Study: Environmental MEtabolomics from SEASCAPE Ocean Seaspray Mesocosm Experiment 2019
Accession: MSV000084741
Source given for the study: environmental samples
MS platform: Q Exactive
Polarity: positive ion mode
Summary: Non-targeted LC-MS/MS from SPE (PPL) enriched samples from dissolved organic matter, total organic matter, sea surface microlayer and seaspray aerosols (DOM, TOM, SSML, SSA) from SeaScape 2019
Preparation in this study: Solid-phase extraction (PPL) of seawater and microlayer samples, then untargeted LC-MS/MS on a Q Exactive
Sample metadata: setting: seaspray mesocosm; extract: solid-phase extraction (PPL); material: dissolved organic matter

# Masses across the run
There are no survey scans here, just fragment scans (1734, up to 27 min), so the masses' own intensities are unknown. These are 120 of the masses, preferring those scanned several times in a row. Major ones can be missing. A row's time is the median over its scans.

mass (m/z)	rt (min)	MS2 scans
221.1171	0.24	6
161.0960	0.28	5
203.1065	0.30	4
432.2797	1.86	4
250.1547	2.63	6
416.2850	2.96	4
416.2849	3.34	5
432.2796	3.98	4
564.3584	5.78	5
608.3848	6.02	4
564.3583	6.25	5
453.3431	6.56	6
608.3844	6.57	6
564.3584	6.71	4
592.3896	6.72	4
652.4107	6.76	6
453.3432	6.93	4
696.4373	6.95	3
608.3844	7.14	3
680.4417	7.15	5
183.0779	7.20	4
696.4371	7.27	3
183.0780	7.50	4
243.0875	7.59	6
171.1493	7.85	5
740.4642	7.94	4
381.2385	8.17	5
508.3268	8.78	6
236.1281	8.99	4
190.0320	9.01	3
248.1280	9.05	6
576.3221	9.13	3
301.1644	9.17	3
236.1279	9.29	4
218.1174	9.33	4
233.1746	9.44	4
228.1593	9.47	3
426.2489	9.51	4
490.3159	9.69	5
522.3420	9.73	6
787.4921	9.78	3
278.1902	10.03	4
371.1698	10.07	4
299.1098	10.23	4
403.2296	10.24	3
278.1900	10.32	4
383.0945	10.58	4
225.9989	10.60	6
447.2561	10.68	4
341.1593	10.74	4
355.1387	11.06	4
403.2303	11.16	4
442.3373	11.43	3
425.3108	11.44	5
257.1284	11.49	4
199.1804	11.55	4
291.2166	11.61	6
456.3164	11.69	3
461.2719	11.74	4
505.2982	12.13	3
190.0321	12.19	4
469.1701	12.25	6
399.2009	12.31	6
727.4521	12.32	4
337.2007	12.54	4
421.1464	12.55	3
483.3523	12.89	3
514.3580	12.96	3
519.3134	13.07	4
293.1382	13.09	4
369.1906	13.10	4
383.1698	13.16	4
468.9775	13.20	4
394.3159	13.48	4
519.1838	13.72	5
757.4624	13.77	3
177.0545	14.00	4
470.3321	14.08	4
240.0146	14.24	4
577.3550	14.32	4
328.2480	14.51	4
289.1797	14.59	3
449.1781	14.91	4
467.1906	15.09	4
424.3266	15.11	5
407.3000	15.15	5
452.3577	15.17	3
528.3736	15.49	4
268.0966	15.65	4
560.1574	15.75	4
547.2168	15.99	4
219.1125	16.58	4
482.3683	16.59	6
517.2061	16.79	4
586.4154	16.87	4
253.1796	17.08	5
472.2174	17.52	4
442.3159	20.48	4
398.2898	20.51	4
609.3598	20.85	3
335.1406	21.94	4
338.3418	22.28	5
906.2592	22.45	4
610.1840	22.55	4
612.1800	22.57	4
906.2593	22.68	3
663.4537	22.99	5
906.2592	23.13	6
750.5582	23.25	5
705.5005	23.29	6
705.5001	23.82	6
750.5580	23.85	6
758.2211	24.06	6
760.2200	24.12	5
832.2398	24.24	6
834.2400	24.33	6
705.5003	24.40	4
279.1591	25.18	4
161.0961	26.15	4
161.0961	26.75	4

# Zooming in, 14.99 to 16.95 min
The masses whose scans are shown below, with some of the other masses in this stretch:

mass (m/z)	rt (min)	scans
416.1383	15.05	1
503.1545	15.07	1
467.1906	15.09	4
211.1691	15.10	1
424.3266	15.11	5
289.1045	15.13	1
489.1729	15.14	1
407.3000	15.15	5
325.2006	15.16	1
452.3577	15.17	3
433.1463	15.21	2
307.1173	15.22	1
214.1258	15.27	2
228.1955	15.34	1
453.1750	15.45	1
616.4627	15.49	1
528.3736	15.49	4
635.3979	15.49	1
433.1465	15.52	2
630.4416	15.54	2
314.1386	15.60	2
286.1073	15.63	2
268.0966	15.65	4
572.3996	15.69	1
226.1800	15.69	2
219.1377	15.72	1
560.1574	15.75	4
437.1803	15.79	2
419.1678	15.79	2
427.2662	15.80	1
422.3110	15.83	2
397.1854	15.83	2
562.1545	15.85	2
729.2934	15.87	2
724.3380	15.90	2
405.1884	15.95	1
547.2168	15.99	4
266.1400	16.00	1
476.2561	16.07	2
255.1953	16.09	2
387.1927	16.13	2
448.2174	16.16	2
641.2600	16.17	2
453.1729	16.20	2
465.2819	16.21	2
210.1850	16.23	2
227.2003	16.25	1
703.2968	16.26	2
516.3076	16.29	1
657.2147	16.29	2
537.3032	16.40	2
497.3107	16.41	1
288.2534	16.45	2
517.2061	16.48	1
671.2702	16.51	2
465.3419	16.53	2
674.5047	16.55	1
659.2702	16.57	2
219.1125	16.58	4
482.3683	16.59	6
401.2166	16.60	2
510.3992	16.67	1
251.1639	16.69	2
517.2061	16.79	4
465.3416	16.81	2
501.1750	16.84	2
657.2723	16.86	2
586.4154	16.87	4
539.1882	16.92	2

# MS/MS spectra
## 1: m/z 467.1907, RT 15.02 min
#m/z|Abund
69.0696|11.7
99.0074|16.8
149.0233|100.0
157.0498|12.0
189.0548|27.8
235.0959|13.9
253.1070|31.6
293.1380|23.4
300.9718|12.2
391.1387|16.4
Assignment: The ion is C23H31O10+. (p = 0.95).
Assigned peaks:
- m/z 69.0696 C5H9+
- m/z 99.0074 C4H3O3+
- m/z 149.0233 C8H5O3+
- m/z 157.0498 C7H9O4+
- m/z 189.0548 C11H9O3+
- m/z 235.0959 C13H15O4+
- m/z 253.1070 C13H17O5+
- m/z 293.1380 C16H21O5+
- m/z 391.1387 C20H23O8+ (loss of C3H8O2)

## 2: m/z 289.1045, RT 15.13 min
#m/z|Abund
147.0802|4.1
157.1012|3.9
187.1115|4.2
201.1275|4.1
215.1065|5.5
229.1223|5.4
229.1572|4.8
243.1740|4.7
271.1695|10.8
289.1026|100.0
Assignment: Fragments with one fitting formula: 157.1012 C12H13+.

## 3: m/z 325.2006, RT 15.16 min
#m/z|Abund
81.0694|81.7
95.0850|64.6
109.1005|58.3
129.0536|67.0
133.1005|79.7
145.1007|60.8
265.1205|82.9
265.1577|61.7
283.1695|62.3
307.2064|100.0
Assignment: Ion formula probably C18H29O5+. (p = 0.56).
Assigned peaks:
- m/z 81.0694 C6H9+
- m/z 95.0850 C7H11+
- m/z 109.1005 C8H13+
- m/z 129.0536 C6H9O3+
- m/z 133.1005 C10H13+
- m/z 145.1007 C11H13+

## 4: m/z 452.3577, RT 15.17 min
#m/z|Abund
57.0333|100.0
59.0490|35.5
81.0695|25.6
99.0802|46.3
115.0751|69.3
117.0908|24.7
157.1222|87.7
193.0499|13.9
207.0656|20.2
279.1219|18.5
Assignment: Likely formula C23H46O7 ([M+NH4]+, ion C23H50NO7+). (p = 0.92).
Assigned peaks:
- m/z 57.0333 C3H5O+
- m/z 59.0490 C3H7O+
- m/z 81.0695 C6H9+
- m/z 99.0802 C6H11O+
- m/z 115.0751 C6H11O2+
- m/z 117.0908 C6H13O2+
- m/z 157.1222 C9H17O2+

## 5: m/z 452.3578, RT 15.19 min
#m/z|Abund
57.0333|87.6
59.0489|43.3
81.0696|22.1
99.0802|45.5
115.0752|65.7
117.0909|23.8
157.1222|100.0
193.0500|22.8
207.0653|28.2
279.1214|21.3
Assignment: Likely formula C23H46O7 ([M+NH4]+, ion C23H50NO7+). (p = 0.92). Class: Organooxygen compounds.
Assigned peaks:
- m/z 57.0333 C3H5O+
- m/z 59.0489 C3H7O+
- m/z 81.0696 C6H9+
- m/z 99.0802 C6H11O+
- m/z 115.0752 C6H11O2+
- m/z 117.0909 C6H13O2+
- m/z 157.1222 C9H17O2+

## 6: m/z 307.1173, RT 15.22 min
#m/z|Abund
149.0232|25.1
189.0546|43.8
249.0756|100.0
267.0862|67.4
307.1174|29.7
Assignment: Ion formula probably C16H19O6+. (p = 0.72).
Assigned peaks:
- m/z 149.0232 C8H5O3+
- m/z 189.0546 C11H9O3+
- m/z 249.0756 C13H13O5+ (loss of C3H6O)
- m/z 267.0862 C13H15O6+ (loss of C3H4)
- m/z 307.1174 C16H19O6+ (precursor)

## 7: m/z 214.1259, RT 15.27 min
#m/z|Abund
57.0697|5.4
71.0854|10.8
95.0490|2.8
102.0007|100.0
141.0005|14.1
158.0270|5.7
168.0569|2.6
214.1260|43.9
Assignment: Best structure, with high confidence: Octhilinone, CCCCCCCCn1sccc1=O (C11H19NOS, [M+H]+). (p = 0.91).
Possible structures for C11H19NOS [M+H]+ (probability):
- Octhilinone, CCCCCCCCn1sccc1=O 91%
- none of these 9%
Assigned peaks:
- m/z 57.0697 C4H9+
- m/z 71.0854 C5H11+
- m/z 102.0007 C3H4NOS+
- m/z 214.1260 C11H20NOS+ (precursor)

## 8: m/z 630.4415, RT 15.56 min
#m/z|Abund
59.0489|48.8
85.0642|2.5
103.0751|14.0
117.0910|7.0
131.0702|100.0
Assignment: Likely formula C30H60O12 ([M+NH4]+, ion C30H64NO12+). (p = 0.96).
Possible structures for C30H60O12 [M+NH4]+ (probability):
- CC(O)COC(C)COC(C)COC(C)COC(C)COC(C)COC(C)COC(C)COC(C)COC(C)C(=O)O (in silico) 11%
- CC(O)COC(C)COC(C)COC(C)COC(C)COC(C)COC(C)COC(C)COC(C)COCCC(=O)O 4%
- none of these 85%
Assigned peaks:
- m/z 59.0489 C3H7O+
- m/z 103.0751 C5H11O2+
- m/z 117.0910 C6H13O2+
- m/z 131.0702 C6H11O3+

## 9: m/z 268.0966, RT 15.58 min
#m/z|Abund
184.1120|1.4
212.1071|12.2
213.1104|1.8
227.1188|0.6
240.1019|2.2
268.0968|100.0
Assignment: The ion is C16H14NO3+. (p = 0.99). Class: Coumarins and derivatives.
Assigned peaks:
- m/z 184.1120 C13H14N+ (loss of C3O3)
- m/z 212.1071 C14H14NO+ (loss of C2O2)
- m/z 240.1019 C15H14NO2+ (loss of CO)
- m/z 268.0968 C16H14NO3+ (precursor)

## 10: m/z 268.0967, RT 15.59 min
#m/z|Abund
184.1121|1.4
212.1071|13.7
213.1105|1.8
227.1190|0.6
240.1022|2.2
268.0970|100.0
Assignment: The ion is C16H14NO3+. (p = 0.99).
Assigned peaks:
- m/z 184.1121 C13H14N+ (loss of C3O3)
- m/z 212.1071 C14H14NO+ (loss of C2O2)
- m/z 240.1022 C15H14NO2+ (loss of CO)
- m/z 268.0970 C16H14NO3+ (precursor)

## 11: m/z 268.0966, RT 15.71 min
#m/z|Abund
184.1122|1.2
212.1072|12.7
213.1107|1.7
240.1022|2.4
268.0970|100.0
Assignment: The ion is C16H14NO3+. (p = 0.99). Class: Coumarins and derivatives.
Assigned peaks:
- m/z 184.1122 C13H14N+ (loss of C3O3)
- m/z 212.1072 C14H14NO+ (loss of C2O2)
- m/z 240.1022 C15H14NO2+ (loss of CO)
- m/z 268.0970 C16H14NO3+ (precursor)

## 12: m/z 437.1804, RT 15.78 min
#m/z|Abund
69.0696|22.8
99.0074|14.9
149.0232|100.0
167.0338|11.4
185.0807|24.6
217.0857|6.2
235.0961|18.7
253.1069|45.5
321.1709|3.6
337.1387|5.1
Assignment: The ion is C22H29O9+. (p = 0.94).
Possible structures for C22H28O9 [M+H]+ (probability):
- CC(C)(CO)COC(=O)c1ccc(C(=O)OCC(C)(C)COC(=O)C=CC(=O)O)cc1 (in silico) 13%
- none of these 87%
Assigned peaks:
- m/z 69.0696 C5H9+
- m/z 99.0074 C4H3O3+
- m/z 149.0232 C8H5O3+
- m/z 167.0338 C8H7O4+
- m/z 185.0807 C9H13O4+
- m/z 217.0857 C13H13O3+
- m/z 235.0961 C13H15O4+
- m/z 253.1069 C13H17O5+

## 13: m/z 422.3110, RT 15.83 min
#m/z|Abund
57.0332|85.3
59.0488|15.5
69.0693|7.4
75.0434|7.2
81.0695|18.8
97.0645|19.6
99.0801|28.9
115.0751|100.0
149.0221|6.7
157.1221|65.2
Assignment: Likely formula C21H40O7 ([M+NH4]+, ion C21H44NO7+). (p = 0.92).
Assigned peaks:
- m/z 57.0332 C3H5O+
- m/z 59.0488 C3H7O+
- m/z 69.0693 C5H9+
- m/z 75.0434 C3H7O2+
- m/z 81.0695 C6H9+
- m/z 97.0645 C6H9O+
- m/z 99.0801 C6H11O+
- m/z 115.0751 C6H11O2+
- m/z 149.0221 C8H5O3+
- m/z 157.1221 C9H17O2+

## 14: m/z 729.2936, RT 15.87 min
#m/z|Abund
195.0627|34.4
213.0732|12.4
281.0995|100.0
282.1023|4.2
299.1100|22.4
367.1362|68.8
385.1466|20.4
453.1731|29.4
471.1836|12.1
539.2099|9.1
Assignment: Likely formula C32H50O17 ([M+Na]+, ion C32H50NaO17+). (p = 1.00). Class: Carboxylic acids and derivatives.
Possible structures for C32H50O17 [M+Na]+ (probability):
- CC(O)CC(=O)OC(C)CC(=O)OC(C)CC(=O)OC(C)CC(=O)OC(C)CC(=O)OC(C)CC(=O)OC(C)CC(=O)OC(C)CC(=O)O (in silico) 23%
- none of these 77%
Assigned peaks:
- m/z 195.0627 C8H12NaO4+
- m/z 213.0732 C8H14NaO5+
- m/z 281.0995 C12H18NaO6+
- m/z 299.1100 C12H20NaO7+
- m/z 367.1362 C16H24NaO8+
- m/z 385.1466 C16H26NaO9+

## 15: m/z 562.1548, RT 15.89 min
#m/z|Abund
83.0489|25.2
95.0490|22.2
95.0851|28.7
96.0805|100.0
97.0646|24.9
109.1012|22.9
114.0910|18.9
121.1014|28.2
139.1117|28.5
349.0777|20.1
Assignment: Level 4: C26H28NO13+.
Assigned peaks:
- m/z 83.0489 C5H7O+
- m/z 95.0490 C6H7O+
- m/z 95.0851 C7H11+
- m/z 97.0646 C6H9O+
- m/z 109.1012 C8H13+
- m/z 121.1014 C9H13+
- m/z 139.1117 C9H15O+
- m/z 349.0777 C16H15NO8+•

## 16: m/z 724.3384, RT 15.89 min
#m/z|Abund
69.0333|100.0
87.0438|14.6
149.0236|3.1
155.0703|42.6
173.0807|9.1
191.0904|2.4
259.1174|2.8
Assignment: Elutes with scan 14, and the two masses fit one molecule, C32H50O17, as [M+Na]+ there and [M+NH4]+ here. The ion is then C32H54NO17+.
Possible structures for C32H50O17 [M+NH4]+ (probability):
- CC(O)CC(=O)OC(C)CC(=O)OC(C)CC(=O)OC(C)CC(=O)OC(C)CC(=O)OC(C)CC(=O)OC(C)CC(=O)OC(C)CC(=O)O (in silico) 23%
- none of these 77%
Assigned peaks:
- m/z 69.0333 C4H5O+
- m/z 87.0438 C4H7O2+
- m/z 155.0703 C8H11O3+
- m/z 173.0807 C8H13O4+

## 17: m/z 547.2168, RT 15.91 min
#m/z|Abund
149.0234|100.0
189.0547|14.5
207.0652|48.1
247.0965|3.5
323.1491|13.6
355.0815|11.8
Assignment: Ion formula probably C28H35O11+. (p = 0.58).
Assigned peaks:
- m/z 149.0234 C8H5O3+
- m/z 189.0547 C11H9O3+
- m/z 207.0652 C11H11O4+
- m/z 323.1491 C17H23O6+
- m/z 355.0815 C19H15O7+

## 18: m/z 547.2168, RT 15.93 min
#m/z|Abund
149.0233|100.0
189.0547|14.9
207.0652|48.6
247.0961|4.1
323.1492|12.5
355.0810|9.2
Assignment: Ion formula probably C28H35O11+. (p = 0.58).
Assigned peaks:
- m/z 149.0233 C8H5O3+
- m/z 189.0547 C11H9O3+
- m/z 207.0652 C11H11O4+
- m/z 247.0961 C14H15O4+
- m/z 323.1492 C17H23O6+
- m/z 355.0810 C19H15O7+

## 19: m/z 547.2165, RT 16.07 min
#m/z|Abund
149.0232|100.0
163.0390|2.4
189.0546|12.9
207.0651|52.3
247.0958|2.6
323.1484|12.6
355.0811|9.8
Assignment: Ion formula probably C28H35O11+. (p = 0.58).
Assigned peaks:
- m/z 149.0232 C8H5O3+
- m/z 189.0546 C11H9O3+
- m/z 207.0651 C11H11O4+
- m/z 323.1484 C17H23O6+
- m/z 355.0811 C19H15O7+

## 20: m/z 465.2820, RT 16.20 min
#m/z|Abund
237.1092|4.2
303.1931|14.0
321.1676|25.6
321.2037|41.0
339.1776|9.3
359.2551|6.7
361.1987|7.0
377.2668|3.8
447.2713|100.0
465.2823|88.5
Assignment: Likely formula C24H42O7 ([M+Na]+, ion C24H42NaO7+). (p = 0.98).
Assigned peaks:
- m/z 237.1092 C11H18NaO4+
- m/z 303.1931 C17H28NaO3+
- m/z 321.1676 C16H26NaO5+
- m/z 321.2037 C17H30NaO4+
- m/z 339.1776 C16H28NaO6+
- m/z 359.2551 C21H36NaO3+
- m/z 361.1987 C19H30NaO5+
- m/z 447.2713 C24H40NaO6+ (loss of H2O)
- m/z 465.2823 C24H42NaO7+ (precursor)

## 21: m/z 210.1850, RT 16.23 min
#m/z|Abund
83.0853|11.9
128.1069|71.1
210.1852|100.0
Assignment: Likely formula C13H23NO ([M+H]+, ion C13H24NO+). (p = 0.97).
Possible structures for C13H23NO [M+H]+ (probability):
- N,N-dicyclohexylformamide, O=CN(C1CCCCC1)C1CCCCC1 40%
- N-cyclohexylcyclohexanecarboxamide, O=C(NC1CCCCC1)C1CCCCC1 7%
- none of these 53%
Assigned peaks:
- m/z 83.0853 C6H11+
- m/z 128.1069 C7H14NO+ (loss of C6H10)
- m/z 210.1852 C13H24NO+ (precursor)

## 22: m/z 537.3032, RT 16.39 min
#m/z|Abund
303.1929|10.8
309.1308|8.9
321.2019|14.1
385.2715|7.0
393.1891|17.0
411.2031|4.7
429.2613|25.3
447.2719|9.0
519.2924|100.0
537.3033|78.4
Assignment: Likely formula C27H46O9 ([M+Na]+, ion C27H46NaO9+). (p = 0.98).
Assigned peaks:
- m/z 303.1929 C17H28NaO3+
- m/z 309.1308 C14H22NaO6+
- m/z 321.2019 C17H30NaO4+
- m/z 385.2715 C23H38NaO3+
- m/z 393.1891 C19H30NaO7+
- m/z 519.2924 C27H44NaO8+ (loss of H2O)
- m/z 537.3033 C27H46NaO9+ (precursor)

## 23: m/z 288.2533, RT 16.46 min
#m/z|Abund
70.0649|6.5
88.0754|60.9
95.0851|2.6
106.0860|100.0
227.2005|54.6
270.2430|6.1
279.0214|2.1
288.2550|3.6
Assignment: Putatively Lauryl diethanolamide (C16H33NO3, [M+H]+): CCCCCCCCCCCC(=O)N(CCO)CCO Chain, branch and double-bond positions are not determined.
Assigned peaks:
- m/z 70.0649 C4H8N+
- m/z 88.0754 C4H10NO+
- m/z 95.0851 C7H11+
- m/z 106.0860 C4H12NO2+
- m/z 227.2005 C14H27O2+ (loss of C2H7NO)
- m/z 270.2430 C16H32NO2+ (loss of H2O)
- m/z 288.2550 C16H34NO3+ (precursor)

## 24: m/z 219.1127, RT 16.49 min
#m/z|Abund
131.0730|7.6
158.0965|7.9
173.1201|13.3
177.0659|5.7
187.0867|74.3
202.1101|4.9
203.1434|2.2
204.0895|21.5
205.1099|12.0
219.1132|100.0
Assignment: Likely formula C12H14N2O2 ([M+H]+, ion C12H15N2O2+). (p = 0.95).
Possible structures for C12H14N2O2 [M+H]+ (probability):
- 2,2,4-trimethyl-6-nitro-1H-quinoline, CC1=CC(C)(C)Nc2ccc([N+](=O)[O-])cc21 31%
- 2,2,4-trimethyl-7-nitro-1H-quinoline, CC1=CC(C)(C)Nc2cc([N+](=O)[O-])ccc21 21%
- 1,3,3-trimethyl-2-methylidene-5-nitroindole, C=C1N(C)c2ccc([N+](=O)[O-])cc2C1(C)C 6%
- none of these 42%
Assigned peaks:
- m/z 131.0730 C9H9N+•
- m/z 158.0965 C11H12N+ (loss of CH3NO2)
- m/z 177.0659 C9H9N2O2+ (loss of C3H6)
- m/z 187.0867 C11H11N2O+ (loss of CH4O)
- m/z 204.0895 C11H12N2O2+•
- m/z 219.1132 C12H15N2O2+ (precursor)

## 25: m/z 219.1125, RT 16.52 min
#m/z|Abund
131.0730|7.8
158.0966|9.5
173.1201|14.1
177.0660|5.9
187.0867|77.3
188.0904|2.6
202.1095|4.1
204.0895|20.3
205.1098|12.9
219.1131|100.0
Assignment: Likely formula C12H14N2O2 ([M+H]+, ion C12H15N2O2+). (p = 0.95).
Possible structures for C12H14N2O2 [M+H]+ (probability):
- 2,2,4-trimethyl-6-nitro-1H-quinoline, CC1=CC(C)(C)Nc2ccc([N+](=O)[O-])cc21 31%
- 2,2,4-trimethyl-7-nitro-1H-quinoline, CC1=CC(C)(C)Nc2cc([N+](=O)[O-])ccc21 21%
- 1,3,3-trimethyl-2-methylidene-5-nitroindole, C=C1N(C)c2ccc([N+](=O)[O-])cc2C1(C)C 6%
- none of these 42%
Assigned peaks:
- m/z 131.0730 C9H9N+•
- m/z 158.0966 C11H12N+ (loss of CH3NO2)
- m/z 177.0660 C9H9N2O2+ (loss of C3H6)
- m/z 187.0867 C11H11N2O+ (loss of CH4O)
- m/z 204.0895 C11H12N2O2+•
- m/z 219.1131 C12H15N2O2+ (precursor)

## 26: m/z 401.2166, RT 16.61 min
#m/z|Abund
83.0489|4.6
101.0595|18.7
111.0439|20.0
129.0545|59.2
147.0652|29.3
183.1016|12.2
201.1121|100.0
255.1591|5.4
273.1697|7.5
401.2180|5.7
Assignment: The ion is C20H33O8+. (p = 1.00). Class: Carboxylic acids and derivatives.
Assigned peaks:
- m/z 83.0489 C5H7O+
- m/z 101.0595 C5H9O2+
- m/z 111.0439 C6H7O2+
- m/z 129.0545 C6H9O3+
- m/z 147.0652 C6H11O4+
- m/z 183.1016 C10H15O3+
- m/z 201.1121 C10H17O4+
- m/z 255.1591 C14H23O4+
- m/z 273.1697 C14H25O5+
- m/z 401.2180 C20H33O8+ (precursor)

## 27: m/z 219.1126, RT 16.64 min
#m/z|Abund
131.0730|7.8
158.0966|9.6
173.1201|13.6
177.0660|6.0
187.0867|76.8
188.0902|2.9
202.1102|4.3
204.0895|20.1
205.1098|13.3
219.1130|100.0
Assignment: Likely formula C12H14N2O2 ([M+H]+, ion C12H15N2O2+). (p = 0.95).
Possible structures for C12H14N2O2 [M+H]+ (probability):
- 2,2,4-trimethyl-6-nitro-1H-quinoline, CC1=CC(C)(C)Nc2ccc([N+](=O)[O-])cc21 31%
- 2,2,4-trimethyl-7-nitro-1H-quinoline, CC1=CC(C)(C)Nc2cc([N+](=O)[O-])ccc21 21%
- 1,3,3-trimethyl-2-methylidene-5-nitroindole, C=C1N(C)c2ccc([N+](=O)[O-])cc2C1(C)C 6%
- none of these 42%
Assigned peaks:
- m/z 131.0730 C9H9N+•
- m/z 158.0966 C11H12N+ (loss of CH3NO2)
- m/z 177.0660 C9H9N2O2+ (loss of C3H6)
- m/z 187.0867 C11H11N2O+ (loss of CH4O)
- m/z 204.0895 C11H12N2O2+•
- m/z 219.1130 C12H15N2O2+ (precursor)

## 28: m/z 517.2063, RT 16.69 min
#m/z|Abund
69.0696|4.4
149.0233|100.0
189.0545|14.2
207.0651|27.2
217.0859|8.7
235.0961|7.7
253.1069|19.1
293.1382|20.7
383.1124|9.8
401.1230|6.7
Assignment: The ion is C27H33O10+. (p = 0.92).
Assigned peaks:
- m/z 69.0696 C5H9+
- m/z 149.0233 C8H5O3+
- m/z 189.0545 C11H9O3+
- m/z 207.0651 C11H11O4+
- m/z 217.0859 C13H13O3+
- m/z 235.0961 C13H15O4+
- m/z 253.1069 C13H17O5+
- m/z 293.1382 C16H21O5+
- m/z 383.1124 C21H19O7+
- m/z 401.1230 C21H21O8+

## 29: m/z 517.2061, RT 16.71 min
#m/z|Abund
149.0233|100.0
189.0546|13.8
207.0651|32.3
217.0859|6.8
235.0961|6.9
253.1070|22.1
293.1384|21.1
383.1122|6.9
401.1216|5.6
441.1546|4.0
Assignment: The ion is C27H33O10+. (p = 0.92).
Assigned peaks:
- m/z 149.0233 C8H5O3+
- m/z 189.0546 C11H9O3+
- m/z 207.0651 C11H11O4+
- m/z 217.0859 C13H13O3+
- m/z 235.0961 C13H15O4+
- m/z 253.1070 C13H17O5+
- m/z 293.1384 C16H21O5+
- m/z 383.1122 C21H19O7+
- m/z 401.1216 C21H21O8+
- m/z 441.1546 C24H25O8+ (loss of C3H8O2)

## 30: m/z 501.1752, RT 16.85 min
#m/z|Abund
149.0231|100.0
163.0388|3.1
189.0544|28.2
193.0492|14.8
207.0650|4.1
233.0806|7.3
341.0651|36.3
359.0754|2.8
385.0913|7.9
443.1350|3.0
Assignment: The ion is C26H29O10+. (p = 0.95).
Assigned peaks:
- m/z 149.0231 C8H5O3+
- m/z 189.0544 C11H9O3+
- m/z 193.0492 C10H9O4+
- m/z 207.0650 C11H11O4+
- m/z 233.0806 C13H13O4+
- m/z 341.0651 C18H13O7+
- m/z 385.0913 C20H17O8+

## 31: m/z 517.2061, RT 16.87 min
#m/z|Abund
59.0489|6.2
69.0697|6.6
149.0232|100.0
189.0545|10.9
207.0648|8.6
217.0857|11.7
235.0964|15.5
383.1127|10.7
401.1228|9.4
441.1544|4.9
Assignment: Ion formula probably C27H33O10+. (p = 0.81).
Assigned peaks:
- m/z 59.0489 C3H7O+
- m/z 69.0697 C5H9+
- m/z 149.0232 C8H5O3+
- m/z 189.0545 C11H9O3+
- m/z 207.0648 C11H11O4+
- m/z 217.0857 C13H13O3+
- m/z 235.0964 C13H15O4+
- m/z 383.1127 C21H19O7+
- m/z 401.1228 C21H21O8+
- m/z 441.1544 C24H25O8+ (loss of C3H8O2)

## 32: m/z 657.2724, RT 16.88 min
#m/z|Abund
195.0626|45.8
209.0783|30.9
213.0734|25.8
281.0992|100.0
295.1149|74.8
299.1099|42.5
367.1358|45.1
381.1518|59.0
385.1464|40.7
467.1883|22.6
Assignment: Likely formula C29H46O15 ([M+Na]+, ion C29H46NaO15+). (p = 0.99). Class: Carboxylic acids and derivatives.
Possible structures for C29H46O15 [M+Na]+ (probability):
- COC(=O)CC(C)OC(=O)CC(C)OC(=O)CC(C)OC(=O)CC(C)OC(=O)CC(C)OC(=O)CC(C)OC(=O)CC(C)O (in silico) 18%
- none of these 82%
Assigned peaks:
- m/z 195.0626 C8H12NaO4+
- m/z 209.0783 C9H14NaO4+
- m/z 213.0734 C8H14NaO5+
- m/z 281.0992 C12H18NaO6+
- m/z 295.1149 C13H20NaO6+
- m/z 299.1099 C12H20NaO7+
- m/z 367.1358 C16H24NaO8+
- m/z 381.1518 C17H26NaO8+
- m/z 385.1464 C16H26NaO9+
- m/z 467.1883 C21H32NaO10+

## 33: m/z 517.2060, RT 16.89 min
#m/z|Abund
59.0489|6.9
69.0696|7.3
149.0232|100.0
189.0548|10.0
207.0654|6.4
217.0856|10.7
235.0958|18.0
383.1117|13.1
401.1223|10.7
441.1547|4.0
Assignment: Ion formula probably C27H33O10+. (p = 0.81).
Assigned peaks:
- m/z 59.0489 C3H7O+
- m/z 69.0696 C5H9+
- m/z 149.0232 C8H5O3+
- m/z 189.0548 C11H9O3+
- m/z 207.0654 C11H11O4+
- m/z 217.0856 C13H13O3+
- m/z 235.0958 C13H15O4+
- m/z 383.1117 C21H19O7+
- m/z 401.1223 C21H21O8+
- m/z 441.1547 C24H25O8+ (loss of C3H8O2)

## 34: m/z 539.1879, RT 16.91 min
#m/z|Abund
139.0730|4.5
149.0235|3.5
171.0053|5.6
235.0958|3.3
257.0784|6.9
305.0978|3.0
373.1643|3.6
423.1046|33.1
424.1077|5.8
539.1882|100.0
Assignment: Likely formula C27H32O10 ([M+Na]+, ion C27H32NaO10+). (p = 0.97). Class: Benzene and substituted derivatives.
Assigned peaks:
- m/z 139.0730 C6H12NaO2+
- m/z 149.0235 C8H5O3+
- m/z 235.0958 C13H15O4+
- m/z 257.0784 C13H14NaO4+
- m/z 373.1643 C21H25O6+
- m/z 423.1046 C21H20NaO8+
- m/z 539.1882 C27H32NaO10+ (precursor)

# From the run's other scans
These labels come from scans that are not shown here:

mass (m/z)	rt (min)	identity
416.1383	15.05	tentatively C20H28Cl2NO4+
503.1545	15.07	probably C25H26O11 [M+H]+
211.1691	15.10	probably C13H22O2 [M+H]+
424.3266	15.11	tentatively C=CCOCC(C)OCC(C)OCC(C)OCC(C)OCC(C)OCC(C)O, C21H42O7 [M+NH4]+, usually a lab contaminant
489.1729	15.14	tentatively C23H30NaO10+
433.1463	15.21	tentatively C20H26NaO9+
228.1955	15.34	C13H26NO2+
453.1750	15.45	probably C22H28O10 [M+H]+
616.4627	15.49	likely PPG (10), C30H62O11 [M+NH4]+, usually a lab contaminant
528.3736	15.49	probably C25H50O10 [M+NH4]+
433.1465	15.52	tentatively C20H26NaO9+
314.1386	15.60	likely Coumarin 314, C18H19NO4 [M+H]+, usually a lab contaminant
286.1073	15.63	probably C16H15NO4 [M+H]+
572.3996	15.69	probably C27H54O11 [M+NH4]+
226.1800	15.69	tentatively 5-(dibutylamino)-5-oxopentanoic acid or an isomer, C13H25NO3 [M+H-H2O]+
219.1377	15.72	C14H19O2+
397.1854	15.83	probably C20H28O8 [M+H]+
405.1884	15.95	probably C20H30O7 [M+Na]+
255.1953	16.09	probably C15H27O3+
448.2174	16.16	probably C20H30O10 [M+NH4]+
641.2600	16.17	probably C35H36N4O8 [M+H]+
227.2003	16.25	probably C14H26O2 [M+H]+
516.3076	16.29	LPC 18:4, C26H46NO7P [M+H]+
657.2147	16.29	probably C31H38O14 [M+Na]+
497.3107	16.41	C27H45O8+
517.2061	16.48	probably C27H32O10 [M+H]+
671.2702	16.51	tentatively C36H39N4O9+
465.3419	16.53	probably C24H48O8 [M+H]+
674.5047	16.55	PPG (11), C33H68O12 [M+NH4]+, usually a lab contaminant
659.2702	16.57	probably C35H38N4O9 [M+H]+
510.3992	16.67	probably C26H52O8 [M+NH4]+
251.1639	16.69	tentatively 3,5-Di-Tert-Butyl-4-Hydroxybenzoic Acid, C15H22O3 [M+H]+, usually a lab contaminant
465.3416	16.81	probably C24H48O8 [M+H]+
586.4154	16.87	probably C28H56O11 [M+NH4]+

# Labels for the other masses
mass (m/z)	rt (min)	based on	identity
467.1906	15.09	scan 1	C23H31O10+
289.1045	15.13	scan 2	unlabelled
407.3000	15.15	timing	probably [M+H]+ of the molecule that gives 424.3266 (tentatively C=CCOCC(C)OCC(C)OCC(C)OCC(C)OCC(C)OCC(C)O), usually a lab contaminant
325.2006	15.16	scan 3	tentatively C18H29O5+
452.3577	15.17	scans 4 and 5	probably C23H46O7 [M+NH4]+
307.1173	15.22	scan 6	tentatively C16H19O6+
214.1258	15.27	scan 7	Octhilinone, C11H19NOS [M+H]+, usually a lab contaminant
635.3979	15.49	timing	probably [M+Na]+ of the molecule that gives 630.4416 (C30H60O12)
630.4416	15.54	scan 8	probably C30H60O12 [M+NH4]+
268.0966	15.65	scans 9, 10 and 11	C16H14NO3+
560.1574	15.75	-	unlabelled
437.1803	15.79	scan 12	C22H29O9+
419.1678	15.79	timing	probably [M+Na]+ of the molecule that gives 397.1854 (C20H28O8)
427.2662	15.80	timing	probably [M+Na]+ of the molecule that gives 422.3110 (C21H40O7)
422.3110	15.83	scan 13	probably C21H40O7 [M+NH4]+
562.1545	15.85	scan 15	C26H28NO13+
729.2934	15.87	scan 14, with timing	probably [M+Na]+ of the molecule that gives 724.3380 (C32H50O17)
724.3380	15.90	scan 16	probably C32H50O17 [M+NH4]+
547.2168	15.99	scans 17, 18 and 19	tentatively C28H35O11+
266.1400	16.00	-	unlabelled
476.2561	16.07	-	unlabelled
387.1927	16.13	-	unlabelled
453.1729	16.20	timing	probably [M+Na]+ of the molecule that gives 448.2174 (C20H30O10)
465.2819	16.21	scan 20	probably C24H42O7 [M+Na]+
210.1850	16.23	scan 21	probably C13H23NO [M+H]+
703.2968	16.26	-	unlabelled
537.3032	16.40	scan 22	probably C27H46O9 [M+Na]+
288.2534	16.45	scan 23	putatively Lauryl diethanolamide or an isomer, C16H33NO3 [M+H]+, usually a lab contaminant
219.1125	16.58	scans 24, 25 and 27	probably C12H14N2O2 [M+H]+
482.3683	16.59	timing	probably [M+NH4]+ of the molecule that gives 465.3419 (C24H48O8)
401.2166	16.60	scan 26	C20H33O8+
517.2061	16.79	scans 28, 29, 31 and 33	C27H33O10+
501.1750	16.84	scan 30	C26H29O10+
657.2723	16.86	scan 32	probably C29H46O15 [M+Na]+
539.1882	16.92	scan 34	probably C27H32O10 [M+Na]+

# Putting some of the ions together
- At 15.11 min, 2 masses probably come from one molecule, tentatively C=CCOCC(C)OCC(C)OCC(C)OCC(C)OCC(C)OCC(C)O (C21H42O7), usually a lab contaminant: 424.3266 [M+NH4]+ and 407.3000 [M+H]+.
- At 15.54 min, 2 masses probably come from one molecule, C30H60O12: 630.4416 [M+NH4]+ and 635.3979 [M+Na]+.
- At 15.83 min, 2 masses probably come from one molecule, C21H40O7: 422.3110 [M+NH4]+ and 427.2662 [M+Na]+.
- At 15.83 min, 2 masses probably come from one molecule, C20H28O8: 397.1854 [M+H]+ and 419.1678 [M+Na]+.
- At 15.90 min, 2 masses probably come from one molecule, C32H50O17: 724.3380 [M+NH4]+ and 729.2934 [M+Na]+.
- At 16.16 min, 2 masses probably come from one molecule, C20H30O10: 448.2174 [M+NH4]+ and 453.1729 [M+Na]+.
- At 16.53 min, 2 masses probably come from one molecule, C24H48O8: 465.3419 [M+H]+ and 482.3683 [M+NH4]+.